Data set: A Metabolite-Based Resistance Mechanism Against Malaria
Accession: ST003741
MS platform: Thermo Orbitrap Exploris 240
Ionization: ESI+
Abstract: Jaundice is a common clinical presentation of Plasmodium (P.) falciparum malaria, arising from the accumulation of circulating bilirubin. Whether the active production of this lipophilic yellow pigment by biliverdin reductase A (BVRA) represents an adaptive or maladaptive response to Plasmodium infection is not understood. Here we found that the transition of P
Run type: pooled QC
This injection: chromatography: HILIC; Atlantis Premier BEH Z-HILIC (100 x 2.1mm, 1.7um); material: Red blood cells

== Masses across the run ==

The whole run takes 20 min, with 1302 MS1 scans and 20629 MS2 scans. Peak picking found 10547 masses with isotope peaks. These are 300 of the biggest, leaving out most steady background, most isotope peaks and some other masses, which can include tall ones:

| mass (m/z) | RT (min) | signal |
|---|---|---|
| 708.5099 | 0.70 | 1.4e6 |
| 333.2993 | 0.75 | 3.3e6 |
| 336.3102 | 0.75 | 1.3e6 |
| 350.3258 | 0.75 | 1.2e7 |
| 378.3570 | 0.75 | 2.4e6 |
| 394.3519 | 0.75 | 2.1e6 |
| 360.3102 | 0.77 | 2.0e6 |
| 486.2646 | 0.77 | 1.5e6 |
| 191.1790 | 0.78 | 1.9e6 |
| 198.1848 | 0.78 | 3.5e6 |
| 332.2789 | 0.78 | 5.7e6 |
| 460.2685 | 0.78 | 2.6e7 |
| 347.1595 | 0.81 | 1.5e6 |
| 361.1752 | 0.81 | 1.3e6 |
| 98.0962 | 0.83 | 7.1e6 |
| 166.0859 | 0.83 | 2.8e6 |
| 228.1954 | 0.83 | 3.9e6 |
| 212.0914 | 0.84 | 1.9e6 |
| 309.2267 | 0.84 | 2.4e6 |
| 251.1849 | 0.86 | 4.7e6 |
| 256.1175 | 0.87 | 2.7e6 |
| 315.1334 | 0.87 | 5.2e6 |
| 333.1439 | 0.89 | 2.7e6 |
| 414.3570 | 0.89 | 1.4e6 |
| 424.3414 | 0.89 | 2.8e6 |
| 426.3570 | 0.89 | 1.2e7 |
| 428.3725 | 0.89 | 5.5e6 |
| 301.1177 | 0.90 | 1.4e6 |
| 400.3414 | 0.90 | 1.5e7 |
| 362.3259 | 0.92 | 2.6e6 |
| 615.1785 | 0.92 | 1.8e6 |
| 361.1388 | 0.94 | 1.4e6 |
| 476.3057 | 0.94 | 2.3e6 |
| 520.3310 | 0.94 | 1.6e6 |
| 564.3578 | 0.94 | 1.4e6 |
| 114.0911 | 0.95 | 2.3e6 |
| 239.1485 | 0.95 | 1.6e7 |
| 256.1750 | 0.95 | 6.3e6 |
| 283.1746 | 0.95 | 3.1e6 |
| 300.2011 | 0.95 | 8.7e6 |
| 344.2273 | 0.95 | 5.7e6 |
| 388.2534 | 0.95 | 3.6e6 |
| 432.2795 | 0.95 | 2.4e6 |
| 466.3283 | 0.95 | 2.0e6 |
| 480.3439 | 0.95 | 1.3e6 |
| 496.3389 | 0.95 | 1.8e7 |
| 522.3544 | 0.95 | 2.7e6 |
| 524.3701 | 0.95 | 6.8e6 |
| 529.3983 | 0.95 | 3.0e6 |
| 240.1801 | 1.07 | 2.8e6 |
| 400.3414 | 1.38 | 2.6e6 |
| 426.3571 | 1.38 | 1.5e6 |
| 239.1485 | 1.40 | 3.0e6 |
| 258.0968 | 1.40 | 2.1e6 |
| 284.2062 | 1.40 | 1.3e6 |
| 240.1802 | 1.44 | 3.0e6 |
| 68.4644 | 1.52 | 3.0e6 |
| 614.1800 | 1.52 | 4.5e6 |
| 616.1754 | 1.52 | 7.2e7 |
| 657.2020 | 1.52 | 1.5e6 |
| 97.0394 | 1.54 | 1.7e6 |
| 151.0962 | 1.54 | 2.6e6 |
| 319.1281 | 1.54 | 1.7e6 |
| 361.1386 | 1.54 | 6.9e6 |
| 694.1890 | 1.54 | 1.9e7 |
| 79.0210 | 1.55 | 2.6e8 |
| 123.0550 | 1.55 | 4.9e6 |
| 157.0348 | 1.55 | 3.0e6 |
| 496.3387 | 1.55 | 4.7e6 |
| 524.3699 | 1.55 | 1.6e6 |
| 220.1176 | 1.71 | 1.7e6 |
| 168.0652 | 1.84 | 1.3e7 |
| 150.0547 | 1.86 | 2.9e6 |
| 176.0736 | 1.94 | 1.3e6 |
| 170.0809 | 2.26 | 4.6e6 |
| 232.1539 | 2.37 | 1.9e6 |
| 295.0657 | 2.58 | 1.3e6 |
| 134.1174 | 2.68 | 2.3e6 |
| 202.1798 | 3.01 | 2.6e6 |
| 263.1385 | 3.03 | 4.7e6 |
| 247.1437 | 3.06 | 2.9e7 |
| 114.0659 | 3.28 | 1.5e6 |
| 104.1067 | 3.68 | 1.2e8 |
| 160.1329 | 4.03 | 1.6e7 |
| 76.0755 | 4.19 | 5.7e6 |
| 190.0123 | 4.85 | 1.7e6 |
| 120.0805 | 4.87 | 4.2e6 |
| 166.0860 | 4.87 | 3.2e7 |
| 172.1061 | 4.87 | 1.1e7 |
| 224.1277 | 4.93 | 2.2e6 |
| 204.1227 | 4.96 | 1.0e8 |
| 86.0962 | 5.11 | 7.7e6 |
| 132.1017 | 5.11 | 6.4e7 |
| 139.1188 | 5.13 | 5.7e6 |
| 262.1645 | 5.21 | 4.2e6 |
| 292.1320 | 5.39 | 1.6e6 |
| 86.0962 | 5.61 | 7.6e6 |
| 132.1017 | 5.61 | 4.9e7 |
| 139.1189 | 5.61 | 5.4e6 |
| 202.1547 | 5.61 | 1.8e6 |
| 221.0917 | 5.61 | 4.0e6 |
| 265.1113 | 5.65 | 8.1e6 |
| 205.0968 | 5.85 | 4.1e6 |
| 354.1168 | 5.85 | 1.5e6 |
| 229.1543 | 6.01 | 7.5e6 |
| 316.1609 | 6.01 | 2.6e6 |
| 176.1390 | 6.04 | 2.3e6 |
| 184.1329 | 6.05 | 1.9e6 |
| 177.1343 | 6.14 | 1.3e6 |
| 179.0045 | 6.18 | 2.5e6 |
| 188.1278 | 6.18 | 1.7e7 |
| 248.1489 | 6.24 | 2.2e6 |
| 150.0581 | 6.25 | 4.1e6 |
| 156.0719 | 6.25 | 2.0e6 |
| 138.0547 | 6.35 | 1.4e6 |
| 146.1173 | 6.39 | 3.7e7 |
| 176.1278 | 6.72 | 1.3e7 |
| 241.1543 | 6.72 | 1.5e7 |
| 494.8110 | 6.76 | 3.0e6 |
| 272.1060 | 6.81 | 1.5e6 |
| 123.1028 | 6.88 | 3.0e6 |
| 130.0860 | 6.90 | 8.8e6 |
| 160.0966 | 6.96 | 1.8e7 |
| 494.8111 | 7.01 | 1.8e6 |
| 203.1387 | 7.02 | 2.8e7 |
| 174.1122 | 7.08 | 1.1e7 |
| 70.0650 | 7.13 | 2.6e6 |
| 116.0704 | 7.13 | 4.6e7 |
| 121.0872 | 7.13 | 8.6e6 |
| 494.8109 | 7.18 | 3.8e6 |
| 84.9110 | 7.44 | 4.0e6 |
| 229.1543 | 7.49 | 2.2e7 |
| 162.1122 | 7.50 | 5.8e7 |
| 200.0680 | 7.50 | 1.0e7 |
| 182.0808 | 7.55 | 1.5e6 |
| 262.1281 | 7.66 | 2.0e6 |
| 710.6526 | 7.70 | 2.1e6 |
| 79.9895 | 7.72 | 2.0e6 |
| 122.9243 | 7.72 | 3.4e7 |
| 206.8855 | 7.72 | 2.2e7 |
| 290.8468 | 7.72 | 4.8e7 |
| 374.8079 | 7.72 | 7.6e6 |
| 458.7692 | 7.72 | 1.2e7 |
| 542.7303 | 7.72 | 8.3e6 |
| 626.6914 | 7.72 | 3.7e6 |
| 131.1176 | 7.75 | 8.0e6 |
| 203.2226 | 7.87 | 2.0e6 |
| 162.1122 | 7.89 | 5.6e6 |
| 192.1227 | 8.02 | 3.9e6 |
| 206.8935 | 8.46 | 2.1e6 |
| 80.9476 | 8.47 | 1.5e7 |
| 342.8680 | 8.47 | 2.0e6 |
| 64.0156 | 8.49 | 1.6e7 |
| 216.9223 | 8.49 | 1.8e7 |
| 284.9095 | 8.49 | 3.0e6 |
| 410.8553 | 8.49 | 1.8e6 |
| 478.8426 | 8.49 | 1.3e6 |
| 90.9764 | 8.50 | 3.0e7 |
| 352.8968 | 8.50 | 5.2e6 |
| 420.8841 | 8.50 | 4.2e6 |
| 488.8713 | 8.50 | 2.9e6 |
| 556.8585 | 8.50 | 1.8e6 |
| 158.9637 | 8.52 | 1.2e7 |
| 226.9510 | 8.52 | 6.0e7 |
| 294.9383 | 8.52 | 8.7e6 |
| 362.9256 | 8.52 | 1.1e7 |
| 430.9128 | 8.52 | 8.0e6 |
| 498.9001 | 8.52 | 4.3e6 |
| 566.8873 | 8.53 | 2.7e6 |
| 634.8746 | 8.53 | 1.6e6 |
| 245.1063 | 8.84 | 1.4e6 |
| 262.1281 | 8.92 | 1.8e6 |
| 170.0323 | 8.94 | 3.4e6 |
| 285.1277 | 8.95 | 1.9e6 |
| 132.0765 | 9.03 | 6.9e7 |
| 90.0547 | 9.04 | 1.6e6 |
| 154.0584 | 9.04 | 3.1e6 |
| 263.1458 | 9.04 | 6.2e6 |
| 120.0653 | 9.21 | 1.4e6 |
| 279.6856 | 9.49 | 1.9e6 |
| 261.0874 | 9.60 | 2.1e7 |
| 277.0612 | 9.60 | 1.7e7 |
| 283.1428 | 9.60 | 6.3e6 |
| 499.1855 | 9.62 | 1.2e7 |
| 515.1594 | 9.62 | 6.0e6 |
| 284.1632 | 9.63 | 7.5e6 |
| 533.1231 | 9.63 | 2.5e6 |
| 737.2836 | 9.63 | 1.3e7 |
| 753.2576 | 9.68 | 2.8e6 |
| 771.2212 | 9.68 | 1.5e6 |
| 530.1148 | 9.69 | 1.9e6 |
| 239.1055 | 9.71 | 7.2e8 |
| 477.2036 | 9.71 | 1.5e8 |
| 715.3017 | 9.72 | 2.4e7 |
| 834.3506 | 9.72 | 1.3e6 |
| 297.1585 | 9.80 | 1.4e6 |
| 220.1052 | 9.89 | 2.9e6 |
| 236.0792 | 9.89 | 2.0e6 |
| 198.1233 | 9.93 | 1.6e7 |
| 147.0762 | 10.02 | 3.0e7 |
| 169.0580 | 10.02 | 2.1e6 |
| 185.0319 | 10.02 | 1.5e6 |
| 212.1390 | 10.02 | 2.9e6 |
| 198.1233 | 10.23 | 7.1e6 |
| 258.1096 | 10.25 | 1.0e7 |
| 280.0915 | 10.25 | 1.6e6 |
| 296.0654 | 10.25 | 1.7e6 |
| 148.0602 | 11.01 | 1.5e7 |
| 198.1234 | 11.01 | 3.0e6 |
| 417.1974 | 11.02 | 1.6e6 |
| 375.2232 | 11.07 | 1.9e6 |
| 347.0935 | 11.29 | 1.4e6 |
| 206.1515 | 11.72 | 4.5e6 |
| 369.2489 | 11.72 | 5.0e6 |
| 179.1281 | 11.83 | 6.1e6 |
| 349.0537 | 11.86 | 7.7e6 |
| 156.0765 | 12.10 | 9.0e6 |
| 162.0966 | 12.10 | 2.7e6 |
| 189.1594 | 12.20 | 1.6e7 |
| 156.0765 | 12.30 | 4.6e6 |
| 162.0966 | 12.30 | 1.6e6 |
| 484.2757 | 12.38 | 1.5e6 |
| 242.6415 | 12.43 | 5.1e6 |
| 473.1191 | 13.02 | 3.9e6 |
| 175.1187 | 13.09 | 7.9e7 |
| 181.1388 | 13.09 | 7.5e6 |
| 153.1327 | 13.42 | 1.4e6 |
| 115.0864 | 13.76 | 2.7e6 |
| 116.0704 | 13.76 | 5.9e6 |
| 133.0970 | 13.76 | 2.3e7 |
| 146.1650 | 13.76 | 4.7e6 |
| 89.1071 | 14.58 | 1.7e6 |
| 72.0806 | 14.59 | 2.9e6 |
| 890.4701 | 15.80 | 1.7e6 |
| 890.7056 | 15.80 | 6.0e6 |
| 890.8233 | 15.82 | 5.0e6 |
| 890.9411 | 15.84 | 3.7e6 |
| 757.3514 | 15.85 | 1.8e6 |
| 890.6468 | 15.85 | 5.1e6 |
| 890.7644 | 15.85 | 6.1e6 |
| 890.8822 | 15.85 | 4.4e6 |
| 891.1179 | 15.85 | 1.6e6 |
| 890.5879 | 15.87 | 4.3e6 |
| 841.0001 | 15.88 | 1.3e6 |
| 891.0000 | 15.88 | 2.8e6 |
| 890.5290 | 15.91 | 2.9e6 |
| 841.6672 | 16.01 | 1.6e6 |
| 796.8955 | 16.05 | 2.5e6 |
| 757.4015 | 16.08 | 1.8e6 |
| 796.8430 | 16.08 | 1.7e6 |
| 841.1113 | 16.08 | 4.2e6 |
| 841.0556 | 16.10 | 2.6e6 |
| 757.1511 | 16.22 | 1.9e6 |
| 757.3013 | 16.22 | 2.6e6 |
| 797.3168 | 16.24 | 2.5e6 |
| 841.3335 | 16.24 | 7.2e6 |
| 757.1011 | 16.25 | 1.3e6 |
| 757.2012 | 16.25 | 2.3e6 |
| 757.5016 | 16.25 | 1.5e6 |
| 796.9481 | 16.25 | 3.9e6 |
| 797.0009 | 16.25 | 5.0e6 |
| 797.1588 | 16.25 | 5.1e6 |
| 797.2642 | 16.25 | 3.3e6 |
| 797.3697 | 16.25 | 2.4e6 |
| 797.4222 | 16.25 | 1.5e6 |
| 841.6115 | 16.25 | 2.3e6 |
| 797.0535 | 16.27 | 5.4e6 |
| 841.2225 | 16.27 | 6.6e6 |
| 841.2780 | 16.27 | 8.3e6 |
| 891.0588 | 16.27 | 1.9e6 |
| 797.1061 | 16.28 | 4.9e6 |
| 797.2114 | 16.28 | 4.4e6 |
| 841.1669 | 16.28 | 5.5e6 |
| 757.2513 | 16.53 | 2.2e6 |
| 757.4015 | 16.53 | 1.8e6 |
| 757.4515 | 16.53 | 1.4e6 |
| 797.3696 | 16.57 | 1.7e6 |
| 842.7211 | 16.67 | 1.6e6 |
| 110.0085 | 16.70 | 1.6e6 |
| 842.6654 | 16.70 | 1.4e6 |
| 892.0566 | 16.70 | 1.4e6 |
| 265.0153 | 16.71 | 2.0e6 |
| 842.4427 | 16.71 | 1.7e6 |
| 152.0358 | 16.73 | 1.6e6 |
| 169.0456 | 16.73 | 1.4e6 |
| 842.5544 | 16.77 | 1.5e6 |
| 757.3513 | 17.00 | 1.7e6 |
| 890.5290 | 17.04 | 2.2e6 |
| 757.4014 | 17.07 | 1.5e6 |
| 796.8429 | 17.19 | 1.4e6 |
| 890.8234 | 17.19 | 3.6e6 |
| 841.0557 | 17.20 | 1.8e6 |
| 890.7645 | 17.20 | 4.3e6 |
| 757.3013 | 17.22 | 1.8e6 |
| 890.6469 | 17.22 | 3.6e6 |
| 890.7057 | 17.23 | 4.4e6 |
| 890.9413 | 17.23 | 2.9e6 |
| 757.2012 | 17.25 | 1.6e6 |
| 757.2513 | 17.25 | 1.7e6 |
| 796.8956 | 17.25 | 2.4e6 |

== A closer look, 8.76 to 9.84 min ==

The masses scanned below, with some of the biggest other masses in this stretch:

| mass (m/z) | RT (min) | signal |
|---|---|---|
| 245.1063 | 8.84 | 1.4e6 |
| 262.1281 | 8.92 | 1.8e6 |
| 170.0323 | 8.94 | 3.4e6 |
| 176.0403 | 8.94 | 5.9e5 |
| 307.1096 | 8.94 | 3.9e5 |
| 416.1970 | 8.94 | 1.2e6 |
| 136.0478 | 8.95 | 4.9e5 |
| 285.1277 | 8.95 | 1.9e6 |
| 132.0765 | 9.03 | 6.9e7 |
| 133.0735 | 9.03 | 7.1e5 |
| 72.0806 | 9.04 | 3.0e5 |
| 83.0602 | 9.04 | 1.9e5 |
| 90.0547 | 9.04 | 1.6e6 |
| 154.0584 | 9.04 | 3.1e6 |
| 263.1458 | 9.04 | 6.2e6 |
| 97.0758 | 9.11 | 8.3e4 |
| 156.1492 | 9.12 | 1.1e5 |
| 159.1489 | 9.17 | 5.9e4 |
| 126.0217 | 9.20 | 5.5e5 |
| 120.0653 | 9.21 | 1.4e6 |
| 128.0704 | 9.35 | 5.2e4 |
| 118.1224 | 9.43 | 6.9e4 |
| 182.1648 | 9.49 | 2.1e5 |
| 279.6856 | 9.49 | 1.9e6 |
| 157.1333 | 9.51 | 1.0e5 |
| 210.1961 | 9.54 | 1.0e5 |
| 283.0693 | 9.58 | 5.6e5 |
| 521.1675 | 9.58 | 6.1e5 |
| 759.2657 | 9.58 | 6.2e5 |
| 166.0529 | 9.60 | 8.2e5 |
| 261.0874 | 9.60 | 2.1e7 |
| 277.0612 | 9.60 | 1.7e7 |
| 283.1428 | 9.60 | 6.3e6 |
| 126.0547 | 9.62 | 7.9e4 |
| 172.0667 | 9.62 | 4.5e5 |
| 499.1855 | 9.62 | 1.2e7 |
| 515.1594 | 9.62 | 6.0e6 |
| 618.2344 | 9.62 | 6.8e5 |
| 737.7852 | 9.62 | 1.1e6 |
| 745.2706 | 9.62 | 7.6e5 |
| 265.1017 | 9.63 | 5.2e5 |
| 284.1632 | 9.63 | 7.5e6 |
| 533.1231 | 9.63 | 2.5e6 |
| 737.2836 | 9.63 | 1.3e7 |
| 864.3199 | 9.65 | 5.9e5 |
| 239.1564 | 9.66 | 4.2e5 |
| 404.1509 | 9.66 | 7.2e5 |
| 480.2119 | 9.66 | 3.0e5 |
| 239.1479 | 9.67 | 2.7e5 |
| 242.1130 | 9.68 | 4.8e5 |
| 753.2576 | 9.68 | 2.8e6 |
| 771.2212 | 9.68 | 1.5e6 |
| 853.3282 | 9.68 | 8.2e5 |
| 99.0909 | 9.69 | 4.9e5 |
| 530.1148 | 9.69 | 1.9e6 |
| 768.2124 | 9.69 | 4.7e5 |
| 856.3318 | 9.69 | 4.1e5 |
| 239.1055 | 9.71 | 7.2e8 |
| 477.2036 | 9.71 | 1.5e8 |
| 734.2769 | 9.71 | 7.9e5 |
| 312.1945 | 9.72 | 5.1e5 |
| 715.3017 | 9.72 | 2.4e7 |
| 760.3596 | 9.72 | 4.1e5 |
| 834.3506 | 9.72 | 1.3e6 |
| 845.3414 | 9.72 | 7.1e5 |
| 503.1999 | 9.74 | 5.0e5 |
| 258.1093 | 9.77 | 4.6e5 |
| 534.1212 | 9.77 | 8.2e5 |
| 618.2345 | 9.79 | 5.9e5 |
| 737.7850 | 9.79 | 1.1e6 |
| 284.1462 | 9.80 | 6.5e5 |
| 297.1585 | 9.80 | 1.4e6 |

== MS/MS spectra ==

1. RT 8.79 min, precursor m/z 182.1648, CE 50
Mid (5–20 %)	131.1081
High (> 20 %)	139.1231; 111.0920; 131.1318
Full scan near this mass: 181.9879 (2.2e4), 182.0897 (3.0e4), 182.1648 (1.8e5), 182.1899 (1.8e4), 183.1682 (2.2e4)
Likely formula C10H19N3 ([M+H]+, ion C10H20N3+). Estimated probability 0.73.
Assigned peaks: 111.0920 C6H11N2+ (C4H9N lost); 139.1231 C8H15N2+ (C2H5N lost)

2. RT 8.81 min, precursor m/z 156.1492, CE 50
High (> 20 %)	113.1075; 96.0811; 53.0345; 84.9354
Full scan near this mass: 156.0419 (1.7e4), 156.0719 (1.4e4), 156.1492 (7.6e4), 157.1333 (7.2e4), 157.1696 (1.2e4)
Likely formula C8H17N3 ([M+H]+, ion C8H18N3+). Estimated probability 0.72.
Assigned peaks: 96.0811 C6H10N+ (C2H8N2 lost); 113.1075 C6H13N2+ (C2H5N lost)
Candidates for C8H17N3 [M+H]+, with the chance of each: CC1NC2CCN(C)CC2N1 0.11; 2-(2-propyl-4,5-dihydroimidazol-1-yl)ethanamine, CCCC1=NCCN1CCN 0.05; something else 0.84

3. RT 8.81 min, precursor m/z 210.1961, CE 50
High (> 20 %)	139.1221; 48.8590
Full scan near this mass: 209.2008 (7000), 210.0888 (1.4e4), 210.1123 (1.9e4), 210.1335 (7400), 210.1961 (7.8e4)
Tentative composition C12H24N3+. This scan alone may not settle the call. Estimated probability 0.77.
Assigned peaks: 139.1221 C8H15N2+ (C4H9N lost)

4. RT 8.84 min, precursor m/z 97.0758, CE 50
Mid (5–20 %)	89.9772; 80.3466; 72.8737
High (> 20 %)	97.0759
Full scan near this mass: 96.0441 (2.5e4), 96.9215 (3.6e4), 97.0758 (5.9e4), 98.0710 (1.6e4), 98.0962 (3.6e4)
Ion formula C5H9N2+; adduct and structure open. This scan alone may not settle the call.

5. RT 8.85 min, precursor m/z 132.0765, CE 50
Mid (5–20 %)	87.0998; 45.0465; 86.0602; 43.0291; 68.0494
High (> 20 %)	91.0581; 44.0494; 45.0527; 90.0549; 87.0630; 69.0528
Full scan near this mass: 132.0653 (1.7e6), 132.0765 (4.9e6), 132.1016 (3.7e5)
Ion formula C4H10N3O2+; adduct and structure open. Some main peaks are unassigned, so the spectrum may be mixed.

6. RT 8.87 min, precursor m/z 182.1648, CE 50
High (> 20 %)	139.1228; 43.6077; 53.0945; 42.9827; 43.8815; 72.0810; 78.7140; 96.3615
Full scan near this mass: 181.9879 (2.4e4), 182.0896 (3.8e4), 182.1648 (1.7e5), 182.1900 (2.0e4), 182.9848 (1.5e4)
Likely formula C10H19N3 ([M+H]+, ion C10H20N3+). Some main peaks are unassigned, so the spectrum may be mixed.

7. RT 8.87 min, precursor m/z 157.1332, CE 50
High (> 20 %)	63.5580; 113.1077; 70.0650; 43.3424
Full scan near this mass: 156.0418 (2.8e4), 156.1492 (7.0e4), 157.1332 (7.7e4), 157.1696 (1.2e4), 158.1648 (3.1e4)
Likely formula C8H16N2O ([M+H]+, ion C8H17N2O+). Estimated probability 0.88.
Assigned peaks: 70.0650 C4H8N+ (C4H9NO lost); 113.1077 C6H13N2+ (C2H4O lost)

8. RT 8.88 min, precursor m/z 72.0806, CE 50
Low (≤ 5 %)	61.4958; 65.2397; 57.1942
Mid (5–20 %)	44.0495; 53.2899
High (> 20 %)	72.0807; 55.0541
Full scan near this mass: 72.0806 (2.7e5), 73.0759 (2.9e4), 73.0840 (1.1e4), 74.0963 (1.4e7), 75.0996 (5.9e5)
Likely formula C4H9N ([M+H]+, ion C4H10N+). Estimated probability 0.88.
Assigned peaks: 44.0495 C2H6N+ (C2H4 lost); 55.0541 C4H7+ (NH3 lost); 72.0807 C4H10N+ (precursor)
Candidates, with the chance of each: Pyrrolidine, C1CCNC1 as [M+H]+ 0.22; 1-aminobutan-2-ol, CCC(O)CN as [M+H-H2O]+ 0.03; something else 0.75

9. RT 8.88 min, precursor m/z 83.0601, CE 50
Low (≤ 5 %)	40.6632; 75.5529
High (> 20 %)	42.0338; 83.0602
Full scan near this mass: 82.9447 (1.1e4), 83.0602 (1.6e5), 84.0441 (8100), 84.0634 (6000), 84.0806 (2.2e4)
Ion formula C4H7N2+; adduct and structure open. This scan alone may not settle the call. Estimated probability 0.98.
Assigned peaks: 42.0338 C2H4N+ (C2H3N lost); 83.0602 C4H7N2+ (precursor)

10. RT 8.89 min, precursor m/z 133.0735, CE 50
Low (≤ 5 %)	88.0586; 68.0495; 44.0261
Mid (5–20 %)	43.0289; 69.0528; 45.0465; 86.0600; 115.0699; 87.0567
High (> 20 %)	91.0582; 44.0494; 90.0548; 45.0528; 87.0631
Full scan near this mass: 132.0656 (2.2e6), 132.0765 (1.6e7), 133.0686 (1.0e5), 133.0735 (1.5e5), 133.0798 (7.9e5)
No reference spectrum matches. No formula scored well. Fragments with one fitting formula: 90.0548 C3H8NO2+, 86.0600 C4H8NO+, 44.0494 C2H6N+. The spectrum may be mixed.

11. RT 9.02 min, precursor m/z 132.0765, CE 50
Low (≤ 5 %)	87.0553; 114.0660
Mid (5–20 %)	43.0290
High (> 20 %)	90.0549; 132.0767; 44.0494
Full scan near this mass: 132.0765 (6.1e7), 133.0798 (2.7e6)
[M+H]+ of Creatine (C4H9N3O2); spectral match. CN(CC(=O)O)C(=N)N. Class: Organic acids and derivatives / Carboxylic acids and derivatives.
Assigned peaks: 44.0494 C2H6N+ (C2H4N2O2 lost); 87.0553 C3H7N2O+ (CH3NO lost); 90.0549 C3H8NO2+ (CH2N2 lost); 114.0660 C4H8N3O+ (H2O lost); 132.0767 C4H10N3O2+ (precursor)

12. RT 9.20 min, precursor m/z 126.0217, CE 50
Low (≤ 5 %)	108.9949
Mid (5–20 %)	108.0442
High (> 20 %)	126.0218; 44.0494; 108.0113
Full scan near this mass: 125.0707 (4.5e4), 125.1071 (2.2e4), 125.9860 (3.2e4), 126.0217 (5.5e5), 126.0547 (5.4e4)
Taurine, NCCS(=O)(=O)O; C2H7NO3S, [M+H]+. No standard was run. Estimated probability 0.96. Class: Organic sulfonic acids and derivatives.
Assigned peaks: 44.0494 C2H6N+ (H2O3S lost); 108.0113 C2H6NO2S+ (H2O lost); 126.0218 C2H8NO3S+ (precursor)
Candidates for C2H7NO3S [M+H]+, with the chance of each: Taurine, NCCS(=O)(=O)O 0.96; something else 0.04

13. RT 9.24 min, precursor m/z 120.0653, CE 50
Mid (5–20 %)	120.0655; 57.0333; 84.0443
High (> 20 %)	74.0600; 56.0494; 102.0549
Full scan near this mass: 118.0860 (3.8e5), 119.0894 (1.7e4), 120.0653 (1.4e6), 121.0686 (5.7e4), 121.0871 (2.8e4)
Likely formula C4H9NO3 ([M+H]+, ion C4H10NO3+). Estimated probability 1.00. Class: Carboxylic acids and derivatives.
Assigned peaks: 56.0494 C3H6N+ (CH2O2 + H2O lost); 57.0333 C3H5O+ (CH5NO2 lost); 74.0600 C3H8NO+ (CH2O2 lost); 84.0443 C4H6NO+ (2 H2O lost); 102.0549 C4H8NO2+ (H2O lost); 120.0655 C4H10NO3+ (precursor)
Candidates for C4H9NO3 [M+H]+, with the chance of each: threonine, CC(O)C(N)C(=O)O 0.16; something else 0.84

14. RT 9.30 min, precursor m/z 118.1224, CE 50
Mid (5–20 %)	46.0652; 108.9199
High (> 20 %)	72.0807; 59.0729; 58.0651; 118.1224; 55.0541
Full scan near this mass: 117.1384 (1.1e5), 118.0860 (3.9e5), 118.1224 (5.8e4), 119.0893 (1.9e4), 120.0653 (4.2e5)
Ion formula C6H16NO+; adduct and structure open. Estimated probability 1.00. Class: Organonitrogen compounds.
Assigned peaks: 46.0652 C2H8N+ (C4H8O lost); 55.0541 C4H7+; 58.0651 C3H8N+ (C3H8O lost); 72.0807 C4H10N+ (C2H6O lost); 118.1224 C6H16NO+ (precursor)
Candidates for C6H16NO [M]+, with the chance of each: 2-methylcholine, CC(O)C[N+](C)(C)C 0.10; something else 0.90

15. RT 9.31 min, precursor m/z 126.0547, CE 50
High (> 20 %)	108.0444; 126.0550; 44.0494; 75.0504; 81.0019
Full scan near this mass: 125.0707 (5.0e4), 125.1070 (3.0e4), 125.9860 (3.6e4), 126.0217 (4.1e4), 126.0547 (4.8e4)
Ion formula C6H8NO2+; adduct and structure open. Estimated probability 0.97.
Assigned peaks: 44.0494 C2H6N+ (C4H2O2 lost); 108.0444 C6H6NO+ (H2O lost); 126.0550 C6H8NO2+ (precursor)

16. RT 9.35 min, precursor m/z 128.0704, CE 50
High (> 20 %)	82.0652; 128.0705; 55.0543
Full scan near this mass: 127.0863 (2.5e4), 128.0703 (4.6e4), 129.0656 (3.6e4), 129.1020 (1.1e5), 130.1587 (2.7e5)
Ion formula C6H10NO2+; adduct and structure open. Estimated probability 1.00.
Assigned peaks: 55.0543 C4H7+ (C2H3NO2 lost); 82.0652 C5H8N+ (CH2O2 lost); 128.0705 C6H10NO2+ (precursor)
Candidates, with the chance of each: O=C(O)C1=NCCCC1 as [M+H]+ 0.31; Isoguvacine, O=C(O)C1=CCNCC1 as [M+H]+ 0.07; O=C(O)C1CCC(O)CN1 as [M+H-H2O]+ 0.04; 4-Methylene-proline, C=C1CNC(C(=O)O)C1 as [M+H]+ 0.04; something else 0.54

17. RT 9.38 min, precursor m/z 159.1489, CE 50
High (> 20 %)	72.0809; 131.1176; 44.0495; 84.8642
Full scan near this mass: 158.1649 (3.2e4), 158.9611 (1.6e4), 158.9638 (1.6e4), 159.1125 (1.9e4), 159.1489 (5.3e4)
Ion formula C8H19N2O+; adduct and structure open. Estimated probability 0.99.
Assigned peaks: 44.0495 C2H6N+; 72.0809 C4H10N+ (C4H9NO lost); 131.1176 C6H15N2O+ (C2H4 lost)

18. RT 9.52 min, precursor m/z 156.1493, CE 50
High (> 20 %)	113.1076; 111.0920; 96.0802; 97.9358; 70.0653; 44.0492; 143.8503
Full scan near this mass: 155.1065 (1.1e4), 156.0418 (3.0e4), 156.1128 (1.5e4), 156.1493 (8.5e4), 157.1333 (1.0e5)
Likely formula C8H17N3 ([M+H]+, ion C8H18N3+). Estimated probability 0.83.
Assigned peaks: 44.0492 C2H6N+; 70.0653 C4H8N+ (C4H10N2 lost); 96.0802 C6H10N+ (C2H8N2 lost); 111.0920 C6H11N2+ (C2H7N lost); 113.1076 C6H13N2+ (C2H5N lost)

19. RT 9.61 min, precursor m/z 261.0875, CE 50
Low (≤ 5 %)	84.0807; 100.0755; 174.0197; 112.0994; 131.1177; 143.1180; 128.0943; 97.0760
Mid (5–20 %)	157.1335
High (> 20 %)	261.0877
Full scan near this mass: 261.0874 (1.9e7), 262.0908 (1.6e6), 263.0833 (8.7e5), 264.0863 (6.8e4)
4-(2-Hydroxyethyl)-1-piperazineethanesulfonic acid, O=S(=O)(O)CCN1CCN(CCO)CC1; C8H18N2O4S, [M+Na]+. No standard was run. Estimated probability 0.98. Class: Diazinanes.
Assigned peaks: 84.0807 C5H10N+; 97.0760 C5H9N2+; 100.0755 C5H10NO+; 131.1177 C6H15N2O+; 143.1180 C7H15N2O+; 157.1335 C8H17N2O+; 174.0197 C4H9NNaO3S+ (C4H9NO lost); 261.0877 C8H18N2NaO4S+ (precursor)
Candidates for C8H18N2O4S [M+Na]+, with the chance of each: 4-(2-Hydroxyethyl)-1-piperazineethanesulfonic acid, O=S(=O)(O)CCN1CCN(CCO)CC1 0.98; something else 0.02

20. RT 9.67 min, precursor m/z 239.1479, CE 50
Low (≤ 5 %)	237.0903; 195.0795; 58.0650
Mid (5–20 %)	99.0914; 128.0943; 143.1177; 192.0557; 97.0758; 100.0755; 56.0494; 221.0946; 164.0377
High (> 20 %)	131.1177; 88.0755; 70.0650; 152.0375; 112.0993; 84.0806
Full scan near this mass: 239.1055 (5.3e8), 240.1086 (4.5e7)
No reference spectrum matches. No formula scored well. Fragments with one fitting formula: 143.1177 C7H15N2O+, 131.1177 C6H15N2O+, 100.0755 C5H10NO+, 99.0914 C5H11N2+, 97.0758 C5H9N2+, 88.0755 C4H10NO+, 84.0806 C5H10N+, 70.0650 C4H8N+, 56.0494 C3H6N+. The spectrum may be mixed.

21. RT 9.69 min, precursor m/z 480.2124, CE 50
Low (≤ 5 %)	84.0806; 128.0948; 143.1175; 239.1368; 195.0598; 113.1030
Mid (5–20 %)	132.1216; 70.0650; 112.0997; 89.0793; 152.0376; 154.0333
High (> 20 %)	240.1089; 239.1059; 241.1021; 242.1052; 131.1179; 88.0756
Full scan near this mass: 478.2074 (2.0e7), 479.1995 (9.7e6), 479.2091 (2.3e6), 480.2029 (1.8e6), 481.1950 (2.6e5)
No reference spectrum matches. No formula scored well. Fragments with one fitting formula: 131.1179 C6H15N2O+, 88.0756 C4H10NO+, 70.0650 C4H8N+. The spectrum may be mixed.

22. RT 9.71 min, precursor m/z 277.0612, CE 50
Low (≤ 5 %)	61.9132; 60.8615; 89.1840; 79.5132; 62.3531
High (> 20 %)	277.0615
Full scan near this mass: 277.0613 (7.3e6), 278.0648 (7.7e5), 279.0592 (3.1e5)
Elutes with scan 19, and together they fit one molecule, C8H18N2O4S, as [M+Na]+ there and [M+K]+ here. The ion is then C8H18KN2O4S+.

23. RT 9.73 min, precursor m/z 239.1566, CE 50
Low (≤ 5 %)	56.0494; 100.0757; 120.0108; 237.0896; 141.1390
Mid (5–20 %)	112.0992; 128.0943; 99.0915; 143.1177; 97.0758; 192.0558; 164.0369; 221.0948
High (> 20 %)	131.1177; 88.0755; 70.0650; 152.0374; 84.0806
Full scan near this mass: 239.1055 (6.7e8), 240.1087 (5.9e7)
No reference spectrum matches. No formula scored well. Fragments with one fitting formula: 99.0915 C5H11N2+, 97.0758 C5H9N2+, 84.0806 C5H10N+, 70.0650 C4H8N+. The spectrum may be mixed.

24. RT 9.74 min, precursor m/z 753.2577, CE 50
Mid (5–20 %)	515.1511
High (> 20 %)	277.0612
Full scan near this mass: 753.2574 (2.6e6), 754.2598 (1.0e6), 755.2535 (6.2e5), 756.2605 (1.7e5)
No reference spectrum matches. Tentative formulas, best first: C29H46N4O17P+, score 0.10.

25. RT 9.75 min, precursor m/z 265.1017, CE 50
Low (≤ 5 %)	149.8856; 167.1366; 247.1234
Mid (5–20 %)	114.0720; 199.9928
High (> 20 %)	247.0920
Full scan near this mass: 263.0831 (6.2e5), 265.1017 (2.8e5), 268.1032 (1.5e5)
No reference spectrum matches. Tentative formulas, best first: C11H22O3PS+, score 0.19. Precursor loses H2O to 247.0920.

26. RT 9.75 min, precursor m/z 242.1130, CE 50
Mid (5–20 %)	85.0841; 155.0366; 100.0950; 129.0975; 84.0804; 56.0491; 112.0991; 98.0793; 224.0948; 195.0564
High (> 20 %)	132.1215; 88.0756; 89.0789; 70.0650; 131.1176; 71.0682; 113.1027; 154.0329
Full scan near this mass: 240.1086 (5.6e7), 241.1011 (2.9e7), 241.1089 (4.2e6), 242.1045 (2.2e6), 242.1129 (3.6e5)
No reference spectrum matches. No formula scored well. Fragments with one fitting formula: 131.1176 C6H15N2O+, 88.0756 C4H10NO+, 84.0804 C5H10N+, 70.0650 C4H8N+, 56.0491 C3H6N+. The spectrum may be mixed.

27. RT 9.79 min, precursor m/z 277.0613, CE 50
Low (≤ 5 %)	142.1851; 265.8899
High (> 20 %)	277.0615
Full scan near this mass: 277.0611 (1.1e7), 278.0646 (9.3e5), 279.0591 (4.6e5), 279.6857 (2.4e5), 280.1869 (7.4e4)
Elutes with scan 19, and the two masses fit one molecule, C8H18N2O4S, as [M+Na]+ there and [M+K]+ here. So this ion is probably C8H18KN2O4S+.

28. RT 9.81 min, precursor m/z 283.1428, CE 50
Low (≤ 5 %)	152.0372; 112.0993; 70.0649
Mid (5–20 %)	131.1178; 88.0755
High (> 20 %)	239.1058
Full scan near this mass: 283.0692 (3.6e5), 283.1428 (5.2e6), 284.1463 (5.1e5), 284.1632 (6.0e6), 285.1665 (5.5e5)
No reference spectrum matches. Tentative formulas, best first: C17H19N2O2+, score 0.45. Fragments with one fitting formula: 131.1178 C6H15N2O+, 88.0755 C4H10NO+.

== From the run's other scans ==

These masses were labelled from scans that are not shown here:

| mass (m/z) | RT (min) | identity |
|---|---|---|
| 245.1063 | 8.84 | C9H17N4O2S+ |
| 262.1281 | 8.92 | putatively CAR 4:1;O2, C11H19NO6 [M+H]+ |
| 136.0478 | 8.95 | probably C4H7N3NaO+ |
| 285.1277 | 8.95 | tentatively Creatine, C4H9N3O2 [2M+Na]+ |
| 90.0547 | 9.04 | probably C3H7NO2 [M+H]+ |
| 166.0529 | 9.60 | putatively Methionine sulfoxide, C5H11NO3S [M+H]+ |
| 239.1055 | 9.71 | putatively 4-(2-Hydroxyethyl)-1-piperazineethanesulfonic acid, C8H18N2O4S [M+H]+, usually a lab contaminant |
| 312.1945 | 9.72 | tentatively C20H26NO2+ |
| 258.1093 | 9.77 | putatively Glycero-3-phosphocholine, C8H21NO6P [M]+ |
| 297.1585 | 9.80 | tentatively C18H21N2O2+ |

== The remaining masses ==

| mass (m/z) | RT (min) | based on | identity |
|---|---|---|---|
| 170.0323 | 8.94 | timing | probably [M+K]+ of the molecule that gives 285.1277 (tentatively Creatine) |
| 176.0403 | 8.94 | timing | probably [M+2Na-H]+ of the molecule that gives 285.1277 (tentatively Creatine) |
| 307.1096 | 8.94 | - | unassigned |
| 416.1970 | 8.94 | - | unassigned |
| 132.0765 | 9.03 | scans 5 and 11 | putatively Creatine, C4H9N3O2 [M+H]+ |
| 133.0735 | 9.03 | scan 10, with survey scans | probably an isotope peak of 132.0765 |
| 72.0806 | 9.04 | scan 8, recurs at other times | probably C4H9N [M+H]+ (perhaps background, or a peak's tail) |
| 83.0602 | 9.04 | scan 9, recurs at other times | probably C4H7N2+ (perhaps background, or a peak's tail) |
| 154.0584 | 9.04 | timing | probably [M+Na]+ of the molecule that gives 132.0765 (putatively Creatine) |
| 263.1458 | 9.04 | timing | probably [2M+H]+ of the molecule that gives 132.0765 (putatively Creatine) |
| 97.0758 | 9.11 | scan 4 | probably C5H9N2+ |
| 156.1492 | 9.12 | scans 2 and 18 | probably C8H17N3 [M+H]+ |
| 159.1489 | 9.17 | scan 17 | C8H19N2O+ |
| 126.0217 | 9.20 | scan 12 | Taurine, C2H7NO3S [M+H]+ |
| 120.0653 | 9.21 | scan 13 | probably C4H9NO3 [M+H]+ |
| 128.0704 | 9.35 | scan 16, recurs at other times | C6H10NO2+ (perhaps background, or a peak's tail) |
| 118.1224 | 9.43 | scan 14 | C6H16NO+ |
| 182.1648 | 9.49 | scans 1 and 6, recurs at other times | probably C10H19N3 [M+H]+ (perhaps background, or a peak's tail) |
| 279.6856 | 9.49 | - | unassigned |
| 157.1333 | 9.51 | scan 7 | probably C8H16N2O [M+H]+ |
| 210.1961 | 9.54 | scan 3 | tentatively C12H24N3+ |
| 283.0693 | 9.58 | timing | probably [M+2Na-H]+ of the molecule that gives 261.0874 (C8H18N2O4S), usually a lab contaminant |
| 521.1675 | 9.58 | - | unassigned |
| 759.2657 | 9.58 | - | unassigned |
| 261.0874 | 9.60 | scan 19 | 4-(2-Hydroxyethyl)-1-piperazineethanesulfonic acid, C8H18N2O4S [M+Na]+, usually a lab contaminant |
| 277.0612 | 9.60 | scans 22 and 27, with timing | probably [M+K]+ of the molecule that gives 261.0874 (C8H18N2O4S), usually a lab contaminant |
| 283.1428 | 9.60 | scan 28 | unassigned |
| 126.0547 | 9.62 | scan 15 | C6H8NO2+ |
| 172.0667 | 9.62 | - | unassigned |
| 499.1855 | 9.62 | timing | probably [2M+Na]+ of the molecule that gives 261.0874 (C8H18N2O4S), usually a lab contaminant |
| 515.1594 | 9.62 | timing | probably [2M+K]+ of the molecule that gives 261.0874 (C8H18N2O4S), usually a lab contaminant |
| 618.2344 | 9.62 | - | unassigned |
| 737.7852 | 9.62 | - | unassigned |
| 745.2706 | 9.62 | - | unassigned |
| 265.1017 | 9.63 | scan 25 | unassigned |
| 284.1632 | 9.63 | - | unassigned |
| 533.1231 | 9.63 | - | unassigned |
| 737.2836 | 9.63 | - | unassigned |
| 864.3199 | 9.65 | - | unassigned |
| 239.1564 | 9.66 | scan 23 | unassigned |
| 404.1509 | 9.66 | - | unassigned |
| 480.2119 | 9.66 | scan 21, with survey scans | probably an isotope peak of 477.2036 |
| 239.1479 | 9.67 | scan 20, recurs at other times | unassigned (perhaps background, or a peak's tail) |
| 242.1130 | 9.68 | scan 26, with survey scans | probably an isotope peak of 239.1055 |
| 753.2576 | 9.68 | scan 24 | unassigned |
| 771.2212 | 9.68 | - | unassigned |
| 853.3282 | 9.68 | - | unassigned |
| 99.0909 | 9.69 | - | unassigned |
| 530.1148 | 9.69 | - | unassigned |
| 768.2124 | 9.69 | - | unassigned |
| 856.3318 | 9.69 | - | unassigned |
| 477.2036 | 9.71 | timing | probably [2M+H]+ of the molecule that gives 239.1055 (C8H18N2O4S), usually a lab contaminant |
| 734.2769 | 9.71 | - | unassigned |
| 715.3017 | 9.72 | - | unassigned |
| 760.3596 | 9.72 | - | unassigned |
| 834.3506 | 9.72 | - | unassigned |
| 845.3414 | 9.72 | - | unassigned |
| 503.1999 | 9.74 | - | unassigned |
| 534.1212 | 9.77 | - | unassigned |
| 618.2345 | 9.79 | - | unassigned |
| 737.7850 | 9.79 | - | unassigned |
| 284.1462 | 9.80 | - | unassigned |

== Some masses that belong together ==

- At 8.95 min, 3 masses probably come from one molecule, tentatively Creatine (C4H9N3O2): 285.1277 [2M+Na]+, 170.0323 [M+K]+ and 176.0403 [M+2Na-H]+.
- At 9.03 min, 3 masses probably come from one molecule, putatively Creatine (C4H9N3O2): 132.0765 [M+H]+, 154.0584 [M+Na]+ and 263.1458 [2M+H]+.
- At 9.60 min, 5 masses probably come from one molecule, 4-(2-Hydroxyethyl)-1-piperazineethanesulfonic acid (C8H18N2O4S), usually a lab contaminant: 261.0874 [M+Na]+, 277.0612 [M+K]+, 283.0693 [M+2Na-H]+, 499.1855 [2M+Na]+ and 515.1594 [2M+K]+.
- At 9.71 min, 2 masses probably come from one molecule, putatively 4-(2-Hydroxyethyl)-1-piperazineethanesulfonic acid (C8H18N2O4S), usually a lab contaminant: 239.1055 [M+H]+ and 477.2036 [2M+H]+.